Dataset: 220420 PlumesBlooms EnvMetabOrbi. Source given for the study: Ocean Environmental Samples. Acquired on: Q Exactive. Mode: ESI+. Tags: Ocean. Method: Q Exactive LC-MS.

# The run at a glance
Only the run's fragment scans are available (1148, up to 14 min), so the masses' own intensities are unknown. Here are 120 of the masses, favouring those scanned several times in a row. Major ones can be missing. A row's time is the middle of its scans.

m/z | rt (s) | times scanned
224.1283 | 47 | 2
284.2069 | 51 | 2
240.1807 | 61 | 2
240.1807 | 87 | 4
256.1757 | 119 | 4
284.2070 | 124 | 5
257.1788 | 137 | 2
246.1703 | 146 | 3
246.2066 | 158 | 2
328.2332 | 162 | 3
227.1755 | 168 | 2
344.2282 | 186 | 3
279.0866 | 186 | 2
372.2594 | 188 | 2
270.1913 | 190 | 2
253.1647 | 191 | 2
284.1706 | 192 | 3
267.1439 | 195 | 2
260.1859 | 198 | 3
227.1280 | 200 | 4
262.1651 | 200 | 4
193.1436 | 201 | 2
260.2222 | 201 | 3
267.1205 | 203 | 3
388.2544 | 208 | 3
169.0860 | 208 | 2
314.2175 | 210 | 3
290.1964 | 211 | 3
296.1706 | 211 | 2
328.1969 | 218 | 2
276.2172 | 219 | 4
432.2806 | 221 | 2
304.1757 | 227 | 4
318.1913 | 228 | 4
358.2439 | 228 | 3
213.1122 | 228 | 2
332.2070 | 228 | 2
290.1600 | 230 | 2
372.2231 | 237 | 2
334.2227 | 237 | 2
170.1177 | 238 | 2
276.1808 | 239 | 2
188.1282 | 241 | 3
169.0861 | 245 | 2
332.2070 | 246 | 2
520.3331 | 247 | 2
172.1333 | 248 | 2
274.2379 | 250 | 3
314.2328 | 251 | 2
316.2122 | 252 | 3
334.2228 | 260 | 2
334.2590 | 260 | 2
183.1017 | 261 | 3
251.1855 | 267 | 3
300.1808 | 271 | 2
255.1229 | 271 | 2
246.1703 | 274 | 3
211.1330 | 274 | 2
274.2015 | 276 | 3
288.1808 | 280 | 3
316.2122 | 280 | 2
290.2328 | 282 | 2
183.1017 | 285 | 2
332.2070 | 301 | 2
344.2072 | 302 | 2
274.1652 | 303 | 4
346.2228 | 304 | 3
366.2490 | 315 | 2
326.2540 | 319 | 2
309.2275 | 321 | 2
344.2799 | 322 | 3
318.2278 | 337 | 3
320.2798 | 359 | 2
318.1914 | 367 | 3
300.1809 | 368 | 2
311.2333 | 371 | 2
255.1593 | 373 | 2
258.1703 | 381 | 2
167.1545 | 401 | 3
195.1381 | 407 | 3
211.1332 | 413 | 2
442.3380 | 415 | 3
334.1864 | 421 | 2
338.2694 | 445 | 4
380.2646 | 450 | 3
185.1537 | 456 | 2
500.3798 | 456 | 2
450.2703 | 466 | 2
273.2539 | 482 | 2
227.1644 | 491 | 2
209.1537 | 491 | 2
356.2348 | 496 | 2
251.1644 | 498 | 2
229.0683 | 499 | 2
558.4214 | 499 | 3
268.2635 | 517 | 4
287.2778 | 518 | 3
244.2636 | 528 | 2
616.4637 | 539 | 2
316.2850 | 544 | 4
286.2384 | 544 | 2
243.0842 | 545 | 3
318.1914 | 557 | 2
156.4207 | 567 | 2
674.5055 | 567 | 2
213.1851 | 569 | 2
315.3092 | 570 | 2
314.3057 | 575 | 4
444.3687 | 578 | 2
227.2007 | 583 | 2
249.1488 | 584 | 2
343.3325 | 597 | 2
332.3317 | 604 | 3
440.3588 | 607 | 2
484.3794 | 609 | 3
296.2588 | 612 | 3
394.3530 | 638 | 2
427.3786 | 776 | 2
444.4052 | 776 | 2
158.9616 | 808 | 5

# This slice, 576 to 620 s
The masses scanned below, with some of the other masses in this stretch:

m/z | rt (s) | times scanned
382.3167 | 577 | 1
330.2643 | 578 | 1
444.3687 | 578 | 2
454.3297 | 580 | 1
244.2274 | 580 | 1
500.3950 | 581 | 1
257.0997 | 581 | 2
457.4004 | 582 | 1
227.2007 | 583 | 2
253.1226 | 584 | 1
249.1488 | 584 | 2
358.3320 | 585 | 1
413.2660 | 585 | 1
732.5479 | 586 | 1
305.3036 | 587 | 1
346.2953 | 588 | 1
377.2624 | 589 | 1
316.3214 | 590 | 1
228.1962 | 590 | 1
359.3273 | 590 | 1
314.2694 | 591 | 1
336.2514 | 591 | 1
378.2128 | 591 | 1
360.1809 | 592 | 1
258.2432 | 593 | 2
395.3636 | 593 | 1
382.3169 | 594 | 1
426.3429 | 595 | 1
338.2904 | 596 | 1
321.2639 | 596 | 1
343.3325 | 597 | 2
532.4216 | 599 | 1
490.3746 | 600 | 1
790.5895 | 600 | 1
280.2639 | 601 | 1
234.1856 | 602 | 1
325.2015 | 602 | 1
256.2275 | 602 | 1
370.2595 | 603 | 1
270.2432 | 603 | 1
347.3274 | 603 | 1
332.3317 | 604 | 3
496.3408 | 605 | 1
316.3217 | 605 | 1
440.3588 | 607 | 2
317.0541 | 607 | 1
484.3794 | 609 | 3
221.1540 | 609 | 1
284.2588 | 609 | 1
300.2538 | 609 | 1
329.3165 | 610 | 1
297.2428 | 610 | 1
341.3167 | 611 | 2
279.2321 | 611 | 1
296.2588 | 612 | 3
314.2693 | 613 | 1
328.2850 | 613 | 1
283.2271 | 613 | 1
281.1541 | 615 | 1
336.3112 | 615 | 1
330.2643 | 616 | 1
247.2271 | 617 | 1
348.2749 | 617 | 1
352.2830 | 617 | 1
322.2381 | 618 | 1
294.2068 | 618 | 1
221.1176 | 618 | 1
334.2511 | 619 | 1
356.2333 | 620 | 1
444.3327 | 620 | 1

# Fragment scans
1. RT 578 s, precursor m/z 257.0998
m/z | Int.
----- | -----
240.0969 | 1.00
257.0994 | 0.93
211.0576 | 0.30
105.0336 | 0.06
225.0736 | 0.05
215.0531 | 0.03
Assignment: C16H17OS+; most likely C16H16OS as [M+H]+. No structure assigned. (p = 0.89).
Assigned peaks: 257.0994: precursor; 240.0969: C16H16S+•; 225.0736: C15H13S+; 211.0576: C14H11S+; 105.0336: C7H5O+
Chance of each structure for C16H16OS [M+H]+: 4% 3-ethyl-8-methyl-6H-benzo[c]thiochromene 5-oxide, CCc1ccc2c(c1)S(=O)Cc1cc(C)ccc1-2; 3% 2,9,9-trimethylthioxanthene 10-oxide, Cc1ccc2c(c1)C(C)(C)c1ccccc1S2=O; 3% CCc1ccc2c(c1)S(=O)c1cc(CC)ccc1-2 (in silico); 90% none of these

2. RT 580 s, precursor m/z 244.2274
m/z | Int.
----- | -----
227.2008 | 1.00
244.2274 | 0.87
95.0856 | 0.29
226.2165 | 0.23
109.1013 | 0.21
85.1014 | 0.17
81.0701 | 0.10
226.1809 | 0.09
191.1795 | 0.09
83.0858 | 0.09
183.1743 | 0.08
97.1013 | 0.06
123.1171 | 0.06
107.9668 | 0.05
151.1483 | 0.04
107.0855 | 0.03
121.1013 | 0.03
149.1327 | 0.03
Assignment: [M+H]+ of C14H29NO2; probably N-lauroylethanolamine, CCCCCCCCCCCC(=O)NCCO or a near isomer. (p = 0.71). Likely class: Organonitrogen compounds.
Assigned peaks: 244.2274: precursor; 227.2008: C14H27O2+; 226.2165: C14H28NO+; 191.1795: C14H23+; 183.1743: C12H23O+; 123.1171: C9H15+; 109.1013: C8H13+; 97.1013: C7H13+; 95.0856: C7H11+; 85.1014: C6H13+; 83.0858: C6H11+; 81.0701: C6H9+

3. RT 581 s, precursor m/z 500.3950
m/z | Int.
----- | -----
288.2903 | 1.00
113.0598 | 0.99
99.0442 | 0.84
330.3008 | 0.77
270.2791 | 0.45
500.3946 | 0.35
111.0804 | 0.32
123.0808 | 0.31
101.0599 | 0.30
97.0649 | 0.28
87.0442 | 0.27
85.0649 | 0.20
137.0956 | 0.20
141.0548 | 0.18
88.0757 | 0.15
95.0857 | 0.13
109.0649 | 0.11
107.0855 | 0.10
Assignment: Tentative composition C28H54NO6+. (p = 0.82).
Assigned peaks: 500.3946: precursor; 330.3008: C19H40NO3+; 288.2903: C17H38NO2+; 270.2791: C17H36NO+; 141.0548: C7H9O3+; 137.0956: C9H13O+; 113.0598: C6H9O2+; 111.0804: C7H11O+; 109.0649: C7H9O+; 107.0855: C8H11+; 101.0599: C5H9O2+; 99.0442: C5H7O2+; 97.0649: C6H9O+; 95.0857: C7H11+; 88.0757: C4H10NO+; 87.0442: C4H7O2+; 85.0649: C5H9O+

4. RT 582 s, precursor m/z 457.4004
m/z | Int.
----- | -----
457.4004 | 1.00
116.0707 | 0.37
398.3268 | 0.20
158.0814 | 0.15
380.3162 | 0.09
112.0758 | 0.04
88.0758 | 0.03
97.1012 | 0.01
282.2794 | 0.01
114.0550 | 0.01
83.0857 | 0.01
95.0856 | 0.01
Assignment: Ion formula C26H53N2O4+; adduct and structure open. (p = 0.99).
Assigned peaks: 457.4004: precursor; 398.3268: C23H44NO4+; 380.3162: C23H42NO3+; 158.0814: C7H12NO3+; 116.0707: C5H10NO2+; 112.0758: C6H10NO+; 88.0758: C4H10NO+

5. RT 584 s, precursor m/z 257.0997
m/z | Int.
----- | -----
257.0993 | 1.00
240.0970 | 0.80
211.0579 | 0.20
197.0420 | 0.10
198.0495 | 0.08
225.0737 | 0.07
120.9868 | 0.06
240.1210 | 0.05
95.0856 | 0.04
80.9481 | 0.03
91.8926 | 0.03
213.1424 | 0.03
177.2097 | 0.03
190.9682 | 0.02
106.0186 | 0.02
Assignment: C16H17OS+; most likely C16H16OS as [M+H]+. No structure assigned. (p = 0.85).
Assigned peaks: 257.0993: precursor; 240.0970: C16H16S+•; 225.0737: C15H13S+; 211.0579: C14H11S+; 197.0420: C13H9S+; 95.0856: C7H11+
Chance of each structure for C16H16OS [M+H]+: 4% 3-ethyl-8-methyl-6H-benzo[c]thiochromene 5-oxide, CCc1ccc2c(c1)S(=O)Cc1cc(C)ccc1-2; 3% 2,9,9-trimethylthioxanthene 10-oxide, Cc1ccc2c(c1)C(C)(C)c1ccccc1S2=O; 3% CCc1ccc2c(c1)S(=O)c1cc(CC)ccc1-2 (in silico); 90% none of these

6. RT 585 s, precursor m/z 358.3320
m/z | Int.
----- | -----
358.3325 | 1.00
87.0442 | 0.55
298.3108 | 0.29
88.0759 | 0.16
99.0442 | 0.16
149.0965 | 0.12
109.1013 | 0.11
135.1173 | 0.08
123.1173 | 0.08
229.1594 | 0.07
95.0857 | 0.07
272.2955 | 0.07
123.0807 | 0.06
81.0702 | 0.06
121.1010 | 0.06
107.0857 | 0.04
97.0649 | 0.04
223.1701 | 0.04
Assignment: Tentative composition C21H44NO3+. (p = 0.81).
Assigned peaks: 358.3325: precursor; 298.3108: C19H40NO+; 272.2955: C17H38NO+; 149.0965: C10H13O+; 135.1173: C10H15+; 123.1173: C9H15+; 121.1010: C9H13+; 109.1013: C8H13+; 107.0857: C8H11+; 99.0442: C5H7O2+; 97.0649: C6H9O+; 95.0857: C7H11+; 88.0759: C4H10NO+; 87.0442: C4H7O2+; 81.0702: C6H9+

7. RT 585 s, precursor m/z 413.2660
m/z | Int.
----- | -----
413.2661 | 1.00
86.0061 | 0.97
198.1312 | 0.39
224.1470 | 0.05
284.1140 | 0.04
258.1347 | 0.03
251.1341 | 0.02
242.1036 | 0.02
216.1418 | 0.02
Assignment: Tentative formulas, best first: C22H41N2OS2+ 0.25. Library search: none.

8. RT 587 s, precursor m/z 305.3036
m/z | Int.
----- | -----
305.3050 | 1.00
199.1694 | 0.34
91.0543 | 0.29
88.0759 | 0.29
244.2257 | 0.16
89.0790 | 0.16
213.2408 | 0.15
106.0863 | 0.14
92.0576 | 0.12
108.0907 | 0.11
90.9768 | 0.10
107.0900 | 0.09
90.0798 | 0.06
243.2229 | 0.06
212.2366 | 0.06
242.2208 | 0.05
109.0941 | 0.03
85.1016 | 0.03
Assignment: Ion formula C21H38N+; adduct and structure open. The selected precursor is its M+1 isotope peak.

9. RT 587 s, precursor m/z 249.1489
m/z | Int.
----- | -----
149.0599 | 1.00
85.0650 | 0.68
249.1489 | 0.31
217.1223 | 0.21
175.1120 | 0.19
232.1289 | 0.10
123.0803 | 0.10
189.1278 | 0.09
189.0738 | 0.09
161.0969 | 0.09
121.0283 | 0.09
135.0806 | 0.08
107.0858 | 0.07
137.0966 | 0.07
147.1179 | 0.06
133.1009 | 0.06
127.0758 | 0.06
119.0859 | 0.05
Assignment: [M+H]+ of C15H20O3, probably 1-(4-ethoxyphenyl)-2-(1-methoxycyclobutyl)ethanone, CCOc1ccc(C(=O)CC2(OC)CCC2)cc1. (p = 0.71).
Assigned peaks: 249.1489: precursor; 217.1223: C14H17O2+; 189.1278: C13H17O+; 175.1120: C12H15O+; 161.0969: C11H13O+; 149.0599: C9H9O2+ (piece *C(=O)c1ccc(OCC)cc1); 147.1179: C11H15+; 137.0966: C9H13O+; 135.0806: C9H11O+; 133.1009: C10H13+; 127.0758: C7H11O2+ (piece *C(=O)CC1(OC)CCC1); 121.0283: C7H5O2+; 119.0859: C9H11+; 107.0858: C8H11+; 85.0650: C5H9O+ (piece *C1(OC)CCC1)
Chance of each structure for C15H20O3 [M+H]+: 71% 1-(4-ethoxyphenyl)-2-(1-methoxycyclobutyl)ethanone, CCOc1ccc(C(=O)CC2(OC)CCC2)cc1; 29% none of these

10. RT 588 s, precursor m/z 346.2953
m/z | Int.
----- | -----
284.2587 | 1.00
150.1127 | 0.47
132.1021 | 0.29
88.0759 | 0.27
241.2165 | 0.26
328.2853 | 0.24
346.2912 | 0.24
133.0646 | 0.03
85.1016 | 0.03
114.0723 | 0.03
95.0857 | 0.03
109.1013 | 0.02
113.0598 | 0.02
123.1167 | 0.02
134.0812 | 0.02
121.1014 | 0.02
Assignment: C19H40NO4+; most likely C19H39NO4 as [M+H]+. No structure assigned. (p = 0.99).
Assigned peaks: 328.2853: C19H38NO3+; 284.2587: C17H34NO2+; 241.2165: C15H29O2+; 150.1127: C6H16NO3+; 132.1021: C6H14NO2+; 88.0759: C4H10NO+
Chance of each structure for C19H39NO4 [M+H]+: 19% CCCCCCCCCCCCC(=O)N(CCO)CCOCCO (in silico); 5% CCCCCCCCCCCCC(=O)OCCN(CCO)CCO (in silico); 76% none of these

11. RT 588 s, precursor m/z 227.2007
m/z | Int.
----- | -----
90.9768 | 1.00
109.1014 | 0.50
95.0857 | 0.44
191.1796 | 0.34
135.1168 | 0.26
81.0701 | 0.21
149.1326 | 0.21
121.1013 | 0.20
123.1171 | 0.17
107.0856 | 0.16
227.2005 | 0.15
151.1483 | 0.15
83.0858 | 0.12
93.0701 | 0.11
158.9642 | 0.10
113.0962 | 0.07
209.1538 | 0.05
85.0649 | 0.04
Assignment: Elutes with scan 2, and together they fit one molecule, C14H29NO2, as [M+H]+ there and [M+H-NH3]+ here. The ion is then C14H27O2+.
Assigned peaks: 227.2005: precursor; 191.1796: C14H23+; 151.1483: C11H19+; 149.1326: C11H17+; 123.1171: C9H15+; 121.1013: C9H13+; 113.0962: C7H13O+; 109.1014: C8H13+; 107.0856: C8H11+; 95.0857: C7H11+; 93.0701: C7H9+; 85.0649: C5H9O+; 83.0858: C6H11+; 81.0701: C6H9+

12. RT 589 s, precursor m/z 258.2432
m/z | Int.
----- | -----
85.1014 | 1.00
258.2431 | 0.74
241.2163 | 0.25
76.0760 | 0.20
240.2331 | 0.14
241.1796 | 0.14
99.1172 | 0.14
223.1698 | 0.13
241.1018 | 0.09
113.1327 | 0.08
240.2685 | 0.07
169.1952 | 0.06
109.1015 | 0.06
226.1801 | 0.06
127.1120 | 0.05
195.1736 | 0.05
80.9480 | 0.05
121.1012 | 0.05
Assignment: C15H32NO2+; most likely C15H31NO2 as [M+H]+. No structure assigned. (p = 0.72).
Assigned peaks: 258.2431: precursor; 241.2163: C15H29O2+; 240.2331: C15H30NO+; 195.1736: C13H23O+; 169.1952: C12H25+; 127.1120: C8H15O+; 121.1012: C9H13+; 113.1327: C8H17+; 109.1015: C8H13+; 99.1172: C7H15+; 85.1014: C6H13+; 76.0760: C3H10NO+

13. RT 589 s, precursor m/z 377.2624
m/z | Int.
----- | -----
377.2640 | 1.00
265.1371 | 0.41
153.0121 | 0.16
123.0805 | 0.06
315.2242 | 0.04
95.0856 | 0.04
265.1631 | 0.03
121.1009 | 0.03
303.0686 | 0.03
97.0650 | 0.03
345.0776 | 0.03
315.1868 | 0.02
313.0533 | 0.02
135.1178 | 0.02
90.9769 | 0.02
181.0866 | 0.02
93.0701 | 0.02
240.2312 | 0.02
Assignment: Tentative formulas, best first: C22H37N2OS+ 0.79. The first would be C22H36N2OS as [M+H]+. Assuming C22H37N2OS+: fragments: 265.1631 C16H25OS+, 265.1371 C14H21N2OS+, 153.0121 C6H5N2OS+, 135.1178 C10H15+, 121.1009 C9H13+, 97.0650 C6H9O+, 95.0856 C7H11+, 93.0701 C7H9+. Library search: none.

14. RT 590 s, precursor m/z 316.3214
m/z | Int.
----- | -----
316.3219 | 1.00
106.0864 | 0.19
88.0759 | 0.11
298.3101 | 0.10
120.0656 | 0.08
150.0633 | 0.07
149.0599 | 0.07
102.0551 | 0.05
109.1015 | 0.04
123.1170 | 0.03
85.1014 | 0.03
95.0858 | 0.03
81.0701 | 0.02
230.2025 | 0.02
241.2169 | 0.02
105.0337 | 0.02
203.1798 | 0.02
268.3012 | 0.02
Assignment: Ion formula C19H42NO2+; adduct and structure open. (p = 1.00).
Assigned peaks: 316.3219: precursor; 298.3101: C19H40NO+; 123.1170: C9H15+; 109.1015: C8H13+; 95.0858: C7H11+; 85.1014: C6H13+; 81.0701: C6H9+

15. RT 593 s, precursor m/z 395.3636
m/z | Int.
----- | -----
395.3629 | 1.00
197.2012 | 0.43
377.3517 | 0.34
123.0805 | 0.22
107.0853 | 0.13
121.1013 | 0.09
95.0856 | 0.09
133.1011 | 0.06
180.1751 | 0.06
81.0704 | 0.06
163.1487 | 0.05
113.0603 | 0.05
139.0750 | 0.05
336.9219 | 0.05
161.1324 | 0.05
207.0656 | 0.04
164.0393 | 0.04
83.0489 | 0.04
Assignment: Tentative composition C24H47N2O2+. (p = 0.87).
Assigned peaks: 395.3629: precursor; 197.2012: C12H25N2+; 180.1751: C12H22N+; 163.1487: C12H19+; 161.1324: C12H17+; 139.0750: C8H11O2+; 133.1011: C10H13+; 121.1013: C9H13+; 113.0603: C6H9O2+; 107.0853: C8H11+; 95.0856: C7H11+; 83.0489: C5H7O+; 81.0704: C6H9+

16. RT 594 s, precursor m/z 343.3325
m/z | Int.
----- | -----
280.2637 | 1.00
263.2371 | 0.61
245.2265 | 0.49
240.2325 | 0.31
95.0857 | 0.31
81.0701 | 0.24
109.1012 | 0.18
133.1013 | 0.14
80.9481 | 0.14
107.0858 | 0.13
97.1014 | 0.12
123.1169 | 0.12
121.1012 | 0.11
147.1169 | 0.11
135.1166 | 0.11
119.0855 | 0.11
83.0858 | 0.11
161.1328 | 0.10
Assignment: Small ions: 135.1166 C10H15+, 133.1013 C10H13+, 123.1169 C9H15+, 121.1012 C9H13+, 119.0855 C9H11+, 109.1012 C8H13+, 107.0858 C8H11+, 97.1014 C7H13+, 95.0857 C7H11+, 83.0858 C6H11+, 81.0701 C6H9+. Tentative formulas, best first: C20H43N2O2+ 0.31. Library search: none.

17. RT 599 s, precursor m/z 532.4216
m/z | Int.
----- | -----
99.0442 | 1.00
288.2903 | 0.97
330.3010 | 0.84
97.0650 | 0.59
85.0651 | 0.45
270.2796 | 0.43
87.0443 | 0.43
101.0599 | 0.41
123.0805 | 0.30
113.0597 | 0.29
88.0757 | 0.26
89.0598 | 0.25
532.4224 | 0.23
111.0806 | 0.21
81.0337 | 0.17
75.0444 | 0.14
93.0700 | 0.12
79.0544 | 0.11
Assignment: Tentative composition C29H58NO7+. (p = 0.60).
Assigned peaks: 532.4224: precursor; 330.3010: C19H40NO3+; 288.2903: C17H38NO2+; 270.2796: C17H36NO+; 113.0597: C6H9O2+; 111.0806: C7H11O+; 101.0599: C5H9O2+; 99.0442: C5H7O2+; 97.0650: C6H9O+; 93.0700: C7H9+; 88.0757: C4H10NO+; 87.0443: C4H7O2+; 85.0651: C5H9O+; 81.0337: C5H5O+; 79.0544: C6H7+; 75.0444: C3H7O2+

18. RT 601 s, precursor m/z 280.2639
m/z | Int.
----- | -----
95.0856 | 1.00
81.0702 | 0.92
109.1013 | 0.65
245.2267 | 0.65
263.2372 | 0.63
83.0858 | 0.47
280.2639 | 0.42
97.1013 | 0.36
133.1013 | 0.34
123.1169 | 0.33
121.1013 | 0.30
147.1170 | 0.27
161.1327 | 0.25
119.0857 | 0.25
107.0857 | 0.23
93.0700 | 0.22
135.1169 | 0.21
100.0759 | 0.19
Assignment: Ion formula C18H34NO+; adduct and structure open. (p = 0.99). Likely class: Fatty Acyls.
Assigned peaks: 280.2639: precursor; 263.2372: C18H31O+; 245.2267: C18H29+; 147.1170: C11H15+; 135.1169: C10H15+; 133.1013: C10H13+; 123.1169: C9H15+; 121.1013: C9H13+; 119.0857: C9H11+; 109.1013: C8H13+; 107.0857: C8H11+; 100.0759: C5H10NO+; 97.1013: C7H13+; 95.0856: C7H11+; 93.0700: C7H9+; 83.0858: C6H11+; 81.0702: C6H9+

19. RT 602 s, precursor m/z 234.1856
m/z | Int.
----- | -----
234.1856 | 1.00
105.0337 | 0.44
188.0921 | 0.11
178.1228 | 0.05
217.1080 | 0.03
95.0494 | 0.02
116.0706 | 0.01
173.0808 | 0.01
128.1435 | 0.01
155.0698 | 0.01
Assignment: C15H24NO+; most likely C15H23NO as [M+H]+. No structure assigned. (p = 0.86). Likely class: Benzene and substituted derivatives.
Assigned peaks: 234.1856: precursor; 178.1228: C11H16NO+; 105.0337: C7H5O+; 95.0494: C6H7O+
Chance of each structure for C15H23NO [M+H]+: 52% N,N-dibutylbenzamide, CCCCN(CCCC)C(=O)c1ccccc1; 48% none of these

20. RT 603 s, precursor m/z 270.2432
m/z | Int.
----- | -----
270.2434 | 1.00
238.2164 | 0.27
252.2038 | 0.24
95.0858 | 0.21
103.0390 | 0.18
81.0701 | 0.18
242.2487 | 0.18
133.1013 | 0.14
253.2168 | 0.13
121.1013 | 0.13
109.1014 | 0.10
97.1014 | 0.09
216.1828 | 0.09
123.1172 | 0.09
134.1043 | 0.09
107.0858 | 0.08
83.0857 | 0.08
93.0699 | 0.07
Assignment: Ion formula C16H32NO2+; adduct and structure open. (p = 1.00).
Assigned peaks: 270.2434: precursor; 253.2168: C16H29O2+; 242.2487: C15H32NO+; 238.2164: C15H28NO+; 133.1013: C10H13+; 123.1172: C9H15+; 121.1013: C9H13+; 109.1014: C8H13+; 107.0858: C8H11+; 97.1014: C7H13+; 95.0858: C7H11+; 93.0699: C7H9+; 83.0857: C6H11+; 81.0701: C6H9+

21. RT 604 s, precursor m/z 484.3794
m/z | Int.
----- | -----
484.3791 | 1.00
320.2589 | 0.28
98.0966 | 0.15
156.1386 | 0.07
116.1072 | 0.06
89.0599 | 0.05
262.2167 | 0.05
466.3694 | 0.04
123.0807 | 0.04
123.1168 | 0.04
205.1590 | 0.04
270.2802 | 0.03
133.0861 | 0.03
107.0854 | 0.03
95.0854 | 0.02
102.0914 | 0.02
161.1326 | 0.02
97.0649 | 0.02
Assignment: C31H50NO3+; most likely C31H49NO3 as [M+H]+. No structure assigned. (p = 0.86).
Assigned peaks: 484.3791: precursor; 466.3694: C31H48NO2+; 320.2589: C20H34NO2+; 270.2802: C17H36NO+; 262.2167: C17H28NO+; 205.1590: C14H21O+; 161.1326: C12H17+; 156.1386: C9H18NO+; 123.1168: C9H15+; 116.1072: C6H14NO+; 107.0854: C8H11+; 102.0914: C5H12NO+; 98.0966: C6H12N+; 97.0649: C6H9O+; 95.0854: C7H11+

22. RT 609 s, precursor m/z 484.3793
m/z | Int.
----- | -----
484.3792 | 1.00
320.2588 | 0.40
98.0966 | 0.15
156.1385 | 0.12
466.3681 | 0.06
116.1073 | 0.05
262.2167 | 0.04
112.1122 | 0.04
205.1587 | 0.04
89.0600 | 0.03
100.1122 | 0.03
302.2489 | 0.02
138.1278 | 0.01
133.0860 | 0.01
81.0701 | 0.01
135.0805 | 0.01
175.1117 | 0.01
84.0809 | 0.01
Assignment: Ion formula C31H50NO3+; adduct and structure open. (p = 0.99).
Assigned peaks: 484.3792: precursor; 466.3681: C31H48NO2+; 320.2588: C20H34NO2+; 302.2489: C20H32NO+; 262.2167: C17H28NO+; 205.1587: C14H21O+; 156.1385: C9H18NO+; 116.1073: C6H14NO+; 112.1122: C7H14N+; 100.1122: C6H14N+; 98.0966: C6H12N+

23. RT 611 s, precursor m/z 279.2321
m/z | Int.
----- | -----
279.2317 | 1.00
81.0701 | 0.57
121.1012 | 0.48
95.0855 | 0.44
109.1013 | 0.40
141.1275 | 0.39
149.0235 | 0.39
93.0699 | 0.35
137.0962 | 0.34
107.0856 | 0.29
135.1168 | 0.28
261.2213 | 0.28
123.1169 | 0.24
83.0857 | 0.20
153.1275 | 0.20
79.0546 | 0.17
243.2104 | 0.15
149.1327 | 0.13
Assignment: Ion formula C18H31O2+; adduct and structure open. (p = 1.00).
Assigned peaks: 279.2317: precursor; 261.2213: C18H29O+; 243.2104: C18H27+; 153.1275: C10H17O+; 149.1327: C11H17+; 141.1275: C9H17O+; 137.0962: C9H13O+; 135.1168: C10H15+; 123.1169: C9H15+; 121.1012: C9H13+; 109.1013: C8H13+; 107.0856: C8H11+; 95.0855: C7H11+; 93.0699: C7H9+; 83.0857: C6H11+; 81.0701: C6H9+; 79.0546: C6H7+

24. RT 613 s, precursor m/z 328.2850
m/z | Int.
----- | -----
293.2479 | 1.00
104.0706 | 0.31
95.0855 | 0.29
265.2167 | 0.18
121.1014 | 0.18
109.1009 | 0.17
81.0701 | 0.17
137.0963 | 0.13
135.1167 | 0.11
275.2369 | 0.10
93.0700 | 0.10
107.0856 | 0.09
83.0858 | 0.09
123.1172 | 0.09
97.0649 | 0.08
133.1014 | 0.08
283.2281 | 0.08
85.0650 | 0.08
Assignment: Ion formula C19H38NO3+; adduct and structure open. (p = 1.00).
Assigned peaks: 293.2479: C19H33O2+; 283.2281: C17H31O3+; 275.2369: C19H31O+; 265.2167: C17H29O2+; 137.0963: C9H13O+; 135.1167: C10H15+; 133.1014: C10H13+; 123.1172: C9H15+; 121.1014: C9H13+; 109.1009: C8H13+; 107.0856: C8H11+; 97.0649: C6H9O+; 95.0855: C7H11+; 93.0700: C7H9+; 85.0650: C5H9O+; 83.0858: C6H11+; 81.0701: C6H9+

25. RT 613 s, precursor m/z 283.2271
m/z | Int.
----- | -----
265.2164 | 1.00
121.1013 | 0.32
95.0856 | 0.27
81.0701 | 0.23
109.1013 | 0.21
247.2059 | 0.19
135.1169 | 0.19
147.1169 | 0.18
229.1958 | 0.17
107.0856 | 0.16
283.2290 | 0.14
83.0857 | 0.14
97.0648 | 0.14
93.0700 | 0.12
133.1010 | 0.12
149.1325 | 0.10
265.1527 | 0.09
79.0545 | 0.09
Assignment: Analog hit: FA 18:2;O | [M+H]+ | delta -14.0157 | -CH2. 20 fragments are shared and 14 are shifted. Likely C17H30O3, observed as [M+H]+. Likely change: one CH2 fewer (demethylated form or lower homolog). The formula is firmer than the structure.
Assigned peaks: 283.2290: precursor; 265.2164: C17H29O2+; 247.2059: C17H27O+; 229.1958: C17H25+; 149.1325: C11H17+; 147.1169: C11H15+; 135.1169: C10H15+; 133.1010: C10H13+; 121.1013: C9H13+; 109.1013: C8H13+; 107.0856: C8H11+; 97.0648: C6H9O+; 95.0856: C7H11+; 93.0700: C7H9+; 83.0857: C6H11+; 81.0701: C6H9+; 79.0545: C6H7+

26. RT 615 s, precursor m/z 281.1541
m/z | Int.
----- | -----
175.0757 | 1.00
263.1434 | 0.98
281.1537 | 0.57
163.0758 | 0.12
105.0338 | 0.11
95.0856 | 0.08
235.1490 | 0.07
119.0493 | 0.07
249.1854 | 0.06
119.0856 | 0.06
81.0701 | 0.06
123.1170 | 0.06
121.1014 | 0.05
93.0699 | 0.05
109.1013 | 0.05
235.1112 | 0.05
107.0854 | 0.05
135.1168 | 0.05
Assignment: C19H21O2+; most likely C19H20O2 as [M+H]+. No structure assigned. (p = 0.83).
Assigned peaks: 281.1537: precursor; 263.1434: C19H19O+; 235.1490: C18H19+; 235.1112: C17H15O+; 175.0757: C11H11O2+; 163.0758: C10H11O2+; 135.1168: C10H15+; 123.1170: C9H15+; 121.1014: C9H13+; 119.0856: C9H11+; 119.0493: C8H7O+; 109.1013: C8H13+; 107.0854: C8H11+; 105.0338: C7H5O+; 95.0856: C7H11+; 93.0699: C7H9+; 81.0701: C6H9+

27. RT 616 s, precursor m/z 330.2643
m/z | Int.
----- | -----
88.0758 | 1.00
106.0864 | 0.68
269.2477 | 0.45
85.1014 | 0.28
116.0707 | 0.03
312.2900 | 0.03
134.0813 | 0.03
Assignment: Tentative composition C18H36NO4+. (p = 0.61).
Assigned peaks: 269.2477: C17H33O2+; 106.0864: C4H12NO2+; 88.0758: C4H10NO+; 85.1014: C6H13+

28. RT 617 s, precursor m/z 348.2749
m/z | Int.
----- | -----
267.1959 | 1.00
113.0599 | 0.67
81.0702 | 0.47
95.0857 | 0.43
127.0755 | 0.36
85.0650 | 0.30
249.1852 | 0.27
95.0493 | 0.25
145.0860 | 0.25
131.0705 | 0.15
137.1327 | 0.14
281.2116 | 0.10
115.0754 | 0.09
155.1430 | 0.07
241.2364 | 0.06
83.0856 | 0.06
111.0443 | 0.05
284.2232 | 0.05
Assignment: C18H38NO5+; most likely C18H34O5 as [M+NH4]+. No structure assigned. (p = 0.94).
Assigned peaks: 284.2232: C16H30NO3+; 281.2116: C17H29O3+; 267.1959: C16H27O3+; 249.1852: C16H25O2+; 155.1430: C10H19O+; 145.0860: C7H13O3+; 137.1327: C10H17+; 131.0705: C6H11O3+; 127.0755: C7H11O2+; 115.0754: C6H11O2+; 113.0599: C6H9O2+; 111.0443: C6H7O2+; 95.0857: C7H11+; 95.0493: C6H7O+; 85.0650: C5H9O+; 83.0856: C6H11+; 81.0702: C6H9+

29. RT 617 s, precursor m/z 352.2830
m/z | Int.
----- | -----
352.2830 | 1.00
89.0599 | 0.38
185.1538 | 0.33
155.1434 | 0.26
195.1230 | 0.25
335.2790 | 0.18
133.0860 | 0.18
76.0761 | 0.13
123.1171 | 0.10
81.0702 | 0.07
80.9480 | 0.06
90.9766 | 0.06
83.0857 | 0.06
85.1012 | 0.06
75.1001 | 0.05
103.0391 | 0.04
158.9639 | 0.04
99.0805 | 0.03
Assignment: Tentative composition C19H39NNaO3+. (p = 0.54).
Assigned peaks: 352.2830: precursor; 185.1538: C11H21O2+; 155.1434: C10H19O+; 123.1171: C9H15+; 103.0391: C4H7O3+; 99.0805: C6H11O+; 85.1012: C6H13+; 83.0857: C6H11+; 81.0702: C6H9+; 76.0761: C3H10NO+

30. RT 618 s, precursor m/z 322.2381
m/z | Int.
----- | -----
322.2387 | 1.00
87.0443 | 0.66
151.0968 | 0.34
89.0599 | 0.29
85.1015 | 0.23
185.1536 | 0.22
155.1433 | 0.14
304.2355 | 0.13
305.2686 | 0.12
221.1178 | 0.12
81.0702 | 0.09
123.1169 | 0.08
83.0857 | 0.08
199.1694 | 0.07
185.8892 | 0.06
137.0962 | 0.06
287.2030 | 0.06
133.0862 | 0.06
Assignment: Ion formula C19H32NO3+; adduct and structure open. (p = 0.90).
Assigned peaks: 322.2387: precursor; 221.1178: C13H17O3+; 199.1694: C12H23O2+; 185.1536: C11H21O2+; 155.1433: C10H19O+; 137.0962: C9H13O+; 123.1169: C9H15+; 87.0443: C4H7O2+; 85.1015: C6H13+; 83.0857: C6H11+; 81.0702: C6H9+

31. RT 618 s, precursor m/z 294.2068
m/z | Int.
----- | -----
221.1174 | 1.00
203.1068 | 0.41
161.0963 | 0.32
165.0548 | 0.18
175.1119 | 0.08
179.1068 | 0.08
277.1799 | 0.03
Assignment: Ion formula C17H28NO3+; adduct and structure open. (p = 1.00). Likely class: Benzene and substituted derivatives.
Assigned peaks: 221.1174: C13H17O3+; 179.1068: C11H15O2+; 175.1119: C12H15O+; 165.0548: C9H9O3+; 161.0963: C11H13O+

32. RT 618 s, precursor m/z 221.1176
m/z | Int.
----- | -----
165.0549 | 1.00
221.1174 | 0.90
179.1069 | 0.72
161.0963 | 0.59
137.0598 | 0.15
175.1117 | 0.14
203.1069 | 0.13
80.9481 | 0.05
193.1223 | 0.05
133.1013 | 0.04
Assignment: Ion formula C13H17O3+; adduct and structure open. (p = 1.00).
Assigned peaks: 221.1174: precursor; 203.1069: C13H15O2+; 193.1223: C12H17O2+; 179.1069: C11H15O2+; 175.1117: C12H15O+; 165.0549: C9H9O3+; 161.0963: C11H13O+; 137.0598: C8H9O2+

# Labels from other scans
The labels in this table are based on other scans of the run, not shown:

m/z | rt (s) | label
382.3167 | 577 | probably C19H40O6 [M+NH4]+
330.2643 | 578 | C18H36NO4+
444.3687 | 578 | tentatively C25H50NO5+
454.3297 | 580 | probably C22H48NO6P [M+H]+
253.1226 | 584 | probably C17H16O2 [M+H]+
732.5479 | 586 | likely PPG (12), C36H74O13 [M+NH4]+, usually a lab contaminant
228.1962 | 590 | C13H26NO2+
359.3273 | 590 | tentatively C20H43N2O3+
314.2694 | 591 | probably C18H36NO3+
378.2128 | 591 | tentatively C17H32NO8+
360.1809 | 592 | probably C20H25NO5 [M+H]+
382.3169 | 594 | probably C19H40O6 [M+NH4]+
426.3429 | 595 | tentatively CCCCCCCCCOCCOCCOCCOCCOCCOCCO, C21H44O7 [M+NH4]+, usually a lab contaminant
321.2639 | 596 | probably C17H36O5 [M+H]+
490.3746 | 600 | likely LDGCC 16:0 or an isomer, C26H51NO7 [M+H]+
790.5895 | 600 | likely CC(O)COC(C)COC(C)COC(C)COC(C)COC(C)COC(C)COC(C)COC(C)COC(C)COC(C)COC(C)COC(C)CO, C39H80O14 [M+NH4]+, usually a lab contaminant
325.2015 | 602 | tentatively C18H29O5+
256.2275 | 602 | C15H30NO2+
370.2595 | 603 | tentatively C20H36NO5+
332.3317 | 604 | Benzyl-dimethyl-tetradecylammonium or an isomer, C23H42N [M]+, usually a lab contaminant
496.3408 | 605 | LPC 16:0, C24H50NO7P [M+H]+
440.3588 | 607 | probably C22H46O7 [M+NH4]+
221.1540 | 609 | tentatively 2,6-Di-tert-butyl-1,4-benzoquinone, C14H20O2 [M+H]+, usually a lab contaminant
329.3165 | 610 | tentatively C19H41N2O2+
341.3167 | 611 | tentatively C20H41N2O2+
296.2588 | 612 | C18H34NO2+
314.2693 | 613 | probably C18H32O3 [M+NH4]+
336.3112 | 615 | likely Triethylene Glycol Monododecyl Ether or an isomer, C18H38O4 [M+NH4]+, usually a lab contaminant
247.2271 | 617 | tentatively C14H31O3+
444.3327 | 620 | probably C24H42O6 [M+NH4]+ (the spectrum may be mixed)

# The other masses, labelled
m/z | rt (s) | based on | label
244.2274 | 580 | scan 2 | likely N-lauroylethanolamine or an isomer, C14H29NO2 [M+H]+
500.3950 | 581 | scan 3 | tentatively C28H54NO6+
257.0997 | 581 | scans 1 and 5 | probably C16H16OS [M+H]+
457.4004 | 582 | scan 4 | C26H53N2O4+
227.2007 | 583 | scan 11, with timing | probably [M+H-NH3]+ of the molecule that gives 244.2274 (likely N-lauroylethanolamine or an isomer)
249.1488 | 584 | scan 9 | likely 1-(4-ethoxyphenyl)-2-(1-methoxycyclobutyl)ethanone, C15H20O3 [M+H]+
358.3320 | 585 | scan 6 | tentatively C21H44NO3+
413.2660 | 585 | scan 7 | unknown
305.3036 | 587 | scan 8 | perhaps an isotope peak of C21H38N+
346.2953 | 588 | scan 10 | probably C19H39NO4 [M+H]+
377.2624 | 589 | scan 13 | unknown
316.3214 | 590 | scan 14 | C19H42NO2+
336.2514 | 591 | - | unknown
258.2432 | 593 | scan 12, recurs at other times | probably C15H31NO2 [M+H]+ (perhaps background, or a peak's tail)
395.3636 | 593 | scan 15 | tentatively C24H47N2O2+
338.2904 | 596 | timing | probably [M+NH4]+ of the molecule that gives 321.2639 (C17H36O5)
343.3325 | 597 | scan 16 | unknown
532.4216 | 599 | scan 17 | tentatively C29H58NO7+
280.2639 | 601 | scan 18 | C18H34NO+
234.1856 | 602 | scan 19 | probably C15H23NO [M+H]+
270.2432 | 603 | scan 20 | C16H32NO2+
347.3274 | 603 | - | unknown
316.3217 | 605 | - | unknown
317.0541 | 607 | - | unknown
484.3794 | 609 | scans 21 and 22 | probably C31H49NO3 [M+H]+
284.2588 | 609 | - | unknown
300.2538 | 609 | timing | probably [M+NH4]+ of the molecule that gives 283.2271 (C17H30O3)
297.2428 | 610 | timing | probably [M+H]+ of the molecule that gives 314.2693 (C18H32O3)
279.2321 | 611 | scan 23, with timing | probably [M+H-H2O]+ of the molecule that gives 314.2693 (C18H32O3)
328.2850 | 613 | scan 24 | C19H38NO3+
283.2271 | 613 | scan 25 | probably C17H30O3 [M+H]+
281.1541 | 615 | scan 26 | probably C19H20O2 [M+H]+
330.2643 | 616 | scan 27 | tentatively C18H36NO4+
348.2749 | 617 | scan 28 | probably C18H34O5 [M+NH4]+
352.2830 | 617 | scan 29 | tentatively C19H39NNaO3+
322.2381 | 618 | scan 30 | C19H32NO3+
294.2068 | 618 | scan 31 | C17H28NO3+
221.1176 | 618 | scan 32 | C13H17O3+
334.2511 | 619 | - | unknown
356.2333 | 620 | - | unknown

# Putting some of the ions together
- At 580 s, 2 masses probably come from one molecule, likely N-lauroylethanolamine or an isomer (C14H29NO2): 244.2274 [M+H]+ and 227.2007 [M+H-NH3]+.
- At 596 s, 2 masses probably come from one molecule, C17H36O5: 321.2639 [M+H]+ and 338.2904 [M+NH4]+.
- At 613 s, 3 masses probably come from one molecule, C18H32O3: 314.2693 [M+NH4]+, 297.2428 [M+H]+ and 279.2321 [M+H-H2O]+.
- At 613 s, 2 masses probably come from one molecule, C17H30O3: 283.2271 [M+H]+ and 300.2538 [M+NH4]+.